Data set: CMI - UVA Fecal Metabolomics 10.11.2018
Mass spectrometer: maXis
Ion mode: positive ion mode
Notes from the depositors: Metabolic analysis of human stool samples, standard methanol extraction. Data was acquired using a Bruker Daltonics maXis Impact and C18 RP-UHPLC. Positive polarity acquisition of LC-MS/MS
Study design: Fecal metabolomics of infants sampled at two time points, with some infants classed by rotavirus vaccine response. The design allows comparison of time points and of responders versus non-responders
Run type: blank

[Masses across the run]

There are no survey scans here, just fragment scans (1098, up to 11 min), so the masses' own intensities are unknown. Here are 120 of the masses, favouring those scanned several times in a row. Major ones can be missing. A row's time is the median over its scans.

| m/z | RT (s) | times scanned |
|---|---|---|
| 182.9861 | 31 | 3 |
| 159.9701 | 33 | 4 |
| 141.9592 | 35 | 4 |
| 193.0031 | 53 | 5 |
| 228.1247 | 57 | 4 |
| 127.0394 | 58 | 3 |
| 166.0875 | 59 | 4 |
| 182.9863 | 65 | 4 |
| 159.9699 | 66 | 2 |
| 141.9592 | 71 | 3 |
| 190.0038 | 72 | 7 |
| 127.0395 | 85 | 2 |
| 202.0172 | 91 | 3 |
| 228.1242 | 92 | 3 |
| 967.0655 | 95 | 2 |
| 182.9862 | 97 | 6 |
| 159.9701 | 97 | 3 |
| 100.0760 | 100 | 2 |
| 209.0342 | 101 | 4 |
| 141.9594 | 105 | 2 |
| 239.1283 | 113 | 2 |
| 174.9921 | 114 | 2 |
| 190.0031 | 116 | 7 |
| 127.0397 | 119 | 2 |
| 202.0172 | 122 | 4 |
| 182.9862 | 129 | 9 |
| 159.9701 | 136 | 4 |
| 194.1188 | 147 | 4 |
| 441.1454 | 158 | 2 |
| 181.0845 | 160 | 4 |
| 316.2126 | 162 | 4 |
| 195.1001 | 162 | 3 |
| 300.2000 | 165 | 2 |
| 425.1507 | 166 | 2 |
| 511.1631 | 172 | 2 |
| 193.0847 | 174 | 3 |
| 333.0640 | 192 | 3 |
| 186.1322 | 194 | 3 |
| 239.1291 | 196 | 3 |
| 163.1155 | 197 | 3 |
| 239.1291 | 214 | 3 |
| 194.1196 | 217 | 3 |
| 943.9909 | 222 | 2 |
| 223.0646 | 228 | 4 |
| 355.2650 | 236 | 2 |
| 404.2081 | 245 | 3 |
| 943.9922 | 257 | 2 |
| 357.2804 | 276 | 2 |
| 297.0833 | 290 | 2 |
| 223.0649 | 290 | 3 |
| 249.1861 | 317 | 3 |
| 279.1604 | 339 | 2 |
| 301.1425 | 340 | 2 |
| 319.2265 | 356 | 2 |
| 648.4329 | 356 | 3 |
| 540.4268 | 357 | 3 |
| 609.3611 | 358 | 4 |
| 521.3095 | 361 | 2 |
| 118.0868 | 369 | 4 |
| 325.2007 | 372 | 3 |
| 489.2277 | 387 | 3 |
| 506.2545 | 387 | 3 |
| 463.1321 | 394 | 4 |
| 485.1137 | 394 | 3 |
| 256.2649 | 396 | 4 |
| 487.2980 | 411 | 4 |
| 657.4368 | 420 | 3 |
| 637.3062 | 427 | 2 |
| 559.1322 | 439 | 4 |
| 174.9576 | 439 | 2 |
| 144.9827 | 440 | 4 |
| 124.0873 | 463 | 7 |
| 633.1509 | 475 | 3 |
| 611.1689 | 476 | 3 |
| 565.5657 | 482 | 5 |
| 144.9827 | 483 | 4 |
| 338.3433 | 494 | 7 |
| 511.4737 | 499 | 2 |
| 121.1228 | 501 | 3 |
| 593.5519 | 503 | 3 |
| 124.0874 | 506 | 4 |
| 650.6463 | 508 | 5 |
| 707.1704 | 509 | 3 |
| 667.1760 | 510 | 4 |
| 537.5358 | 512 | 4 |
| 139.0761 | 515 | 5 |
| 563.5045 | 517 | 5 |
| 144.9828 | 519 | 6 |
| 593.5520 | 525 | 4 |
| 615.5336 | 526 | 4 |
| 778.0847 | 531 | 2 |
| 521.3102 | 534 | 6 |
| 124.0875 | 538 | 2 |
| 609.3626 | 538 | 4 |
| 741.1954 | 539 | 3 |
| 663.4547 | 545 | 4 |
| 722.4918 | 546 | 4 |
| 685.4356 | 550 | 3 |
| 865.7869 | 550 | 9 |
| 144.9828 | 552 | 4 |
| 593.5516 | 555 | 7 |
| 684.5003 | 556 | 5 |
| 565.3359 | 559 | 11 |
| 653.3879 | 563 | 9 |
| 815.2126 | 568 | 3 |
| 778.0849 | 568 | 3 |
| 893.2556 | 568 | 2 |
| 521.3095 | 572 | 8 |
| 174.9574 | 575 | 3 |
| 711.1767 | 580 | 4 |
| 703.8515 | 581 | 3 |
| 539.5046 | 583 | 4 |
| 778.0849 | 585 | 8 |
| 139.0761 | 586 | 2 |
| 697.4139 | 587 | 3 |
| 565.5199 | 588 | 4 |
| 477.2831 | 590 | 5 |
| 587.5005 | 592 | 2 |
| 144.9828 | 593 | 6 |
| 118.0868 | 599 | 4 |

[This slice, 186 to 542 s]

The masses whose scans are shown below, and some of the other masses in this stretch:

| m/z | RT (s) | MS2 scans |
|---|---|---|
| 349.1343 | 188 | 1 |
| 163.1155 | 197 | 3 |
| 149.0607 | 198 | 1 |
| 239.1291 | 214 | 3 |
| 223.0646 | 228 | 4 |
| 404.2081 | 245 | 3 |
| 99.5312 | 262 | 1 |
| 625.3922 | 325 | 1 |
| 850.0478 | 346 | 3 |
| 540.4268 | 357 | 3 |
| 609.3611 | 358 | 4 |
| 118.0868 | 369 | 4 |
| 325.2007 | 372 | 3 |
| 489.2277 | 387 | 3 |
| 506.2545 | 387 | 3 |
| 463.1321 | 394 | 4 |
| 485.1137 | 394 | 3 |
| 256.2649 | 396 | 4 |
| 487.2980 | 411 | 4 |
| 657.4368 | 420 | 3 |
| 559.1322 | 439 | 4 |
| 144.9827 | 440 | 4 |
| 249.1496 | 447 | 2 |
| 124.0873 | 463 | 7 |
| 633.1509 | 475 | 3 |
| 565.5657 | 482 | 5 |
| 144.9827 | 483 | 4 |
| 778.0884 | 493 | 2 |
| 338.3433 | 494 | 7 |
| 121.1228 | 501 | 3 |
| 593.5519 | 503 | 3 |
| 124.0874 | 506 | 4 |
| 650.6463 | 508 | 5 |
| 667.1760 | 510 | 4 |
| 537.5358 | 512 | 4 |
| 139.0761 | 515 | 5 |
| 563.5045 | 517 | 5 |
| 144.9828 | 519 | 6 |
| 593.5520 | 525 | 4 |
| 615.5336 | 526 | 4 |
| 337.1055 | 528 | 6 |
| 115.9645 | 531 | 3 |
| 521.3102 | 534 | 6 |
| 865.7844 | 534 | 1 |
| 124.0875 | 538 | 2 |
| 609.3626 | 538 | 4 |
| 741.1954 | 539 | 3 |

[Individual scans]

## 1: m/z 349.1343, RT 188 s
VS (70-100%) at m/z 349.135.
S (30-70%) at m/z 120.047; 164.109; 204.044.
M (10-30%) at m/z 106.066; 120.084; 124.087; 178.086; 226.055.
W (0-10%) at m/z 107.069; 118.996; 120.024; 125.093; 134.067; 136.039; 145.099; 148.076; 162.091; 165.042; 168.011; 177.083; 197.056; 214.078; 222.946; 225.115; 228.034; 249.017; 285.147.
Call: C16H21N4O3S+; most likely C16H20N4O3S as [M+H]+. No structure assigned. This scan alone may not settle the call. Confidence 0.74.
Annotated peaks: 106.066 C7H8N+; 120.084 C5H14NS+; 124.087 C6H10N3+; 136.039 C7H6NO2+; 148.076 C9H10NO+; 168.011 C7H6NO2S+ (C9H15N3O lost); 178.086 C10H12NO2+ (C6H9N3OS lost); 214.078 C9H14N2O2S+•; 225.115 C13H13N4+ (C3H8O3S lost); 226.055 C10H12NO3S+ (C6H9N3 lost); 228.034 C12H8N2OS+•; 285.147 C16H19N3O2+•; 349.135 C16H21N4O3S+ (precursor)
Chance of each structure for C16H20N4O3S [M+H]+: 13% Cc1cc(C)nc(NS(=O)(=O)c2ccc(NC(=O)C(C)C)cc2)n1; 5% CCCC(=O)Nc1ccc(S(=O)(=O)Nc2cc(C)nc(C)n2)cc1; 82% something else

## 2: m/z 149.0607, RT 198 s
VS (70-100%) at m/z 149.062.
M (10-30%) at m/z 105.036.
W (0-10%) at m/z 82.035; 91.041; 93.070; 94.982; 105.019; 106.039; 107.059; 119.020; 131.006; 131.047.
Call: By mass alone: 93.070 C7H9+. No formula scored well. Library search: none.

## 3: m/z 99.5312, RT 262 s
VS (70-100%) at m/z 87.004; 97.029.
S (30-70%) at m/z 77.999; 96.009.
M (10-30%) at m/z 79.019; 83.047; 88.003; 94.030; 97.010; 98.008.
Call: No formula scored well. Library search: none.

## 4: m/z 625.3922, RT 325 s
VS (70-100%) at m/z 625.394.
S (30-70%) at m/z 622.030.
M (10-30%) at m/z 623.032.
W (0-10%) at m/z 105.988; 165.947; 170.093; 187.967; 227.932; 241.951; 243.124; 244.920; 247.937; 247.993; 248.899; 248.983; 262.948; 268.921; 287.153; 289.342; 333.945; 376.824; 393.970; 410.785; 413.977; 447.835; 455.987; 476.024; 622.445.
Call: Best ion formula, uncertain: C34H57O10+. The call may need more than this one scan.

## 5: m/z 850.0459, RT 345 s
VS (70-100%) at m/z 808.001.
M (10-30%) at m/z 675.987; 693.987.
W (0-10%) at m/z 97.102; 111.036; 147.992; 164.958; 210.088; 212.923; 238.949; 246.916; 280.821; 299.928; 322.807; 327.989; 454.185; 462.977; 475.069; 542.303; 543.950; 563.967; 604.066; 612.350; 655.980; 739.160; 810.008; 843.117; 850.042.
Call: Precursor loses C3H6 to 808.001. By mass alone: 97.102 C7H13+. No formula scored well. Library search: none.

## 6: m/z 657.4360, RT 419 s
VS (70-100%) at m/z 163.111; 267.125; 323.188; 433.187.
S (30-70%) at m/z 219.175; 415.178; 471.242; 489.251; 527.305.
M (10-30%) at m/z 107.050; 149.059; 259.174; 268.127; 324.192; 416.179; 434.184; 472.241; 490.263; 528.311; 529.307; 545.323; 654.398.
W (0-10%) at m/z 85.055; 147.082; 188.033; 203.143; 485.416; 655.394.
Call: Composition C39H61O8+; not identified further. Confidence 0.92. Likely class: Benzene and substituted derivatives.
Annotated peaks: 107.050 C7H7O+; 147.082 C10H11O+; 149.059 C9H9O2+; 163.111 C11H15O+; 203.143 C14H19O+; 219.175 C15H23O+; 267.125 C14H19O5+; 415.178 C23H27O7+; 433.187 C23H29O8+; 471.242 C27H35O7+ (C12H26O lost); 485.416 C36H53+ (C3H8O8 lost); 489.251 C27H37O8+ (C12H24 lost); 527.305 C31H43O7+ (C8H18O lost); 528.311 C31H44O7+•

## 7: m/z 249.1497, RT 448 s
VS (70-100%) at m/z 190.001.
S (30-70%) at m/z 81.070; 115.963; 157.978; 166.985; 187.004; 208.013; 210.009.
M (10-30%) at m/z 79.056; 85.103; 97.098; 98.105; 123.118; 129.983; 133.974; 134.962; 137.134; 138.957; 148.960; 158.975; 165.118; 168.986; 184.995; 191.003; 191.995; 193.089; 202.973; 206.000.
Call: Best ion formula, uncertain: C15H21O3+. This scan alone may not settle the call. Some main peaks are unassigned, so the spectrum may be mixed.

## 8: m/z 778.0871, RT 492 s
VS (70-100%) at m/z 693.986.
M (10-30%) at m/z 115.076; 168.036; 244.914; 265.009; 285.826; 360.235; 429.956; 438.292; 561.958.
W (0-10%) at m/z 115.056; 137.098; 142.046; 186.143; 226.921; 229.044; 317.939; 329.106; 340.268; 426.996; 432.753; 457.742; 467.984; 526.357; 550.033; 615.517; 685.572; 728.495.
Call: By mass alone: 115.076 C6H11O2+. No formula scored well. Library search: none.

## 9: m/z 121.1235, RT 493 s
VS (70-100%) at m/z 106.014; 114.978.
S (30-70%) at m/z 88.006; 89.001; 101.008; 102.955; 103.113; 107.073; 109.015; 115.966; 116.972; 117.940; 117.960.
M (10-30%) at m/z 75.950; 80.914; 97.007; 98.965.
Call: Precursor loses H2O to 103.113. By mass alone: 103.113 C6H15O+. No formula scored well. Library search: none.

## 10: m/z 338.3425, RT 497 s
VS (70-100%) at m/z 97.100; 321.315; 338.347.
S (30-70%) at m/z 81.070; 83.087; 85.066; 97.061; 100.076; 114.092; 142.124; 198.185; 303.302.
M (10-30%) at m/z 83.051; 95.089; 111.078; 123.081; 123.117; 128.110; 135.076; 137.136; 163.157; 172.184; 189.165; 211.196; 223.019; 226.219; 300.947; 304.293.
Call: Tentatively the lipid FA 22:1 amide (C22H43NO, [M+H]+).

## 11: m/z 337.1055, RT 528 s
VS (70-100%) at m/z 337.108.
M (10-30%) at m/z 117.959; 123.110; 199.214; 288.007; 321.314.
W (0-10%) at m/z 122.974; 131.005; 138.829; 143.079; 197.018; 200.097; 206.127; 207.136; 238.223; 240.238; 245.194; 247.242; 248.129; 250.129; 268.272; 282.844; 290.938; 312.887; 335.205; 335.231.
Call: Best ion formula, uncertain: C18H18NaO5+. This ion alone may not settle the call.

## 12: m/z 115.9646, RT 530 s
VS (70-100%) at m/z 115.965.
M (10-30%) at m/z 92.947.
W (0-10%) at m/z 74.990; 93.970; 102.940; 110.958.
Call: Reads as inorganic or metal-containing ion. This scan alone may not settle the call. Confidence 0.77.

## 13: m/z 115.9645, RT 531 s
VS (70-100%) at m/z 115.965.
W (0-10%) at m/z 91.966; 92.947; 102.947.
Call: Reads as inorganic or metal-containing ion. This scan alone may not settle the call. Confidence 0.78.

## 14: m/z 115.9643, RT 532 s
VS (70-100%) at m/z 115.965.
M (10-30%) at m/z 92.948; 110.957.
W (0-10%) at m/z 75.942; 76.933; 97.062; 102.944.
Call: Reads as inorganic or metal-containing ion. Confidence 0.80.

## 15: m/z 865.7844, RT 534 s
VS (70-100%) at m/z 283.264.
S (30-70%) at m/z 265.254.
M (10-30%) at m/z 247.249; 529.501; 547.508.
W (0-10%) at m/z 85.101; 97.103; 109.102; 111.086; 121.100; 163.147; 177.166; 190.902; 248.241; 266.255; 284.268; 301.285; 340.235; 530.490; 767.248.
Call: Best ion formula, uncertain: C54H105O7+. This scan alone may not settle the call. Confidence 0.80.
Annotated peaks: 85.101 C6H13+; 109.102 C8H13+; 265.254 C18H33O+; 283.264 C18H35O2+; 547.508 C36H67O3+

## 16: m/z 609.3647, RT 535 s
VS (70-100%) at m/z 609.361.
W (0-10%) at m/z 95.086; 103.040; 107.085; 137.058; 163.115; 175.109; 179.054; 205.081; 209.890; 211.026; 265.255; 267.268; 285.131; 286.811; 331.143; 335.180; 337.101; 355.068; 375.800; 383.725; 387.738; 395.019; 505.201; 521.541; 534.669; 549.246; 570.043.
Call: Best ion formula, uncertain: C33H53O10+.

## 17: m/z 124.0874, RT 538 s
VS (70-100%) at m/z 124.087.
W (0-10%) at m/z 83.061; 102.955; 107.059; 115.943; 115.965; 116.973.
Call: Composition C6H10N3+; not identified further. This scan alone may not settle the call.

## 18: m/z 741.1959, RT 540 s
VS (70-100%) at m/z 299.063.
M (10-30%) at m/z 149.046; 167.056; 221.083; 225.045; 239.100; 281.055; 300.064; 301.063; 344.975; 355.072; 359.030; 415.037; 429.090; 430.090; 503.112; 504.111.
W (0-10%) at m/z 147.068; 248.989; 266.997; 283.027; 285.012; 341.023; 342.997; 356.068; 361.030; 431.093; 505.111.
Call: Reads as siloxane background ion. Confidence 0.95.

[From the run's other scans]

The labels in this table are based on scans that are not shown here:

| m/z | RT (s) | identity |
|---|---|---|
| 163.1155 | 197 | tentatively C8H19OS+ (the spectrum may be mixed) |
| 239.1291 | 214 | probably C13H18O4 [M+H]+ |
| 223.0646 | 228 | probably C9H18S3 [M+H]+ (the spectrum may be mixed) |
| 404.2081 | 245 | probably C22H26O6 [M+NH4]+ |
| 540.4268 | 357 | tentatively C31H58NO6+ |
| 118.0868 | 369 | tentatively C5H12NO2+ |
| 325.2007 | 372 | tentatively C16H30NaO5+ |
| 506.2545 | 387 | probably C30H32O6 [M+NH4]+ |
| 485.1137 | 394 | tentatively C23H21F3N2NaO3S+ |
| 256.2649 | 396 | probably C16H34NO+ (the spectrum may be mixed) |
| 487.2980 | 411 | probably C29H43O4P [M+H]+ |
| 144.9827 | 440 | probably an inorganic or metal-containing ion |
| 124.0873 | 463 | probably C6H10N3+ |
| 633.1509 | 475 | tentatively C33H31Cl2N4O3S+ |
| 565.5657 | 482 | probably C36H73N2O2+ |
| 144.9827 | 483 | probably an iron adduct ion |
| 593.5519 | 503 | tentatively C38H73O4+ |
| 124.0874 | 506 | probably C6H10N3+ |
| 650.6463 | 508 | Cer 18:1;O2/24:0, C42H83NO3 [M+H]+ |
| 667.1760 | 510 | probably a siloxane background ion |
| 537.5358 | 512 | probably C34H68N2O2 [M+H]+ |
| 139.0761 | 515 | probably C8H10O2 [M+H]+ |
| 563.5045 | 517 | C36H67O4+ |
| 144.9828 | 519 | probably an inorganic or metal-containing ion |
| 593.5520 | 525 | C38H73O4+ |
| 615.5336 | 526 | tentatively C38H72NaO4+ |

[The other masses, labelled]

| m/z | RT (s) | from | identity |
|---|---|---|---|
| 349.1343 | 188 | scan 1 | probably C16H20N4O3S [M+H]+ |
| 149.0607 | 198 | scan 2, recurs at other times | not assigned (perhaps background, or a peak's tail) |
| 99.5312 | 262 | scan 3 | not assigned |
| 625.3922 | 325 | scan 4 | tentatively C34H57O10+ |
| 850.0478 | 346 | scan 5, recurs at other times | not assigned (perhaps background, or a peak's tail) |
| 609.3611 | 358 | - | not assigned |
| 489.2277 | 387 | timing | probably [M+H]+ of the molecule that gives 506.2545 (C30H32O6) |
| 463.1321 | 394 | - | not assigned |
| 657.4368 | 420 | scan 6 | C39H61O8+ |
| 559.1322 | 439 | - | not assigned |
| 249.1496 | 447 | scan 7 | tentatively C15H21O3+ (the spectrum may be mixed) |
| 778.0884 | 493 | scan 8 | not assigned |
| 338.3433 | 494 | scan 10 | tentatively FA 22:1 amide, C22H43NO [M+H]+, usually a lab contaminant |
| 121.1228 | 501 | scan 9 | not assigned |
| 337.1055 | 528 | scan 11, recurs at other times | tentatively C18H18NaO5+ (perhaps background, or a peak's tail) |
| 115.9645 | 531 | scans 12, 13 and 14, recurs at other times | probably an inorganic or metal-containing ion (perhaps background, or a peak's tail) |
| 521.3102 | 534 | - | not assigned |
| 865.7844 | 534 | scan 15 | tentatively C54H105O7+ |
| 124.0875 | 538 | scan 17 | probably C6H10N3+ |
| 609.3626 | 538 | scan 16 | tentatively C33H53O10+, in a PEG-type series, so probably a contaminant |
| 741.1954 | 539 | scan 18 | probably a siloxane background ion |

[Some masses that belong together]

- At 387 s, 2 masses probably come from one molecule, C30H32O6: 506.2545 [M+NH4]+ and 489.2277 [M+H]+.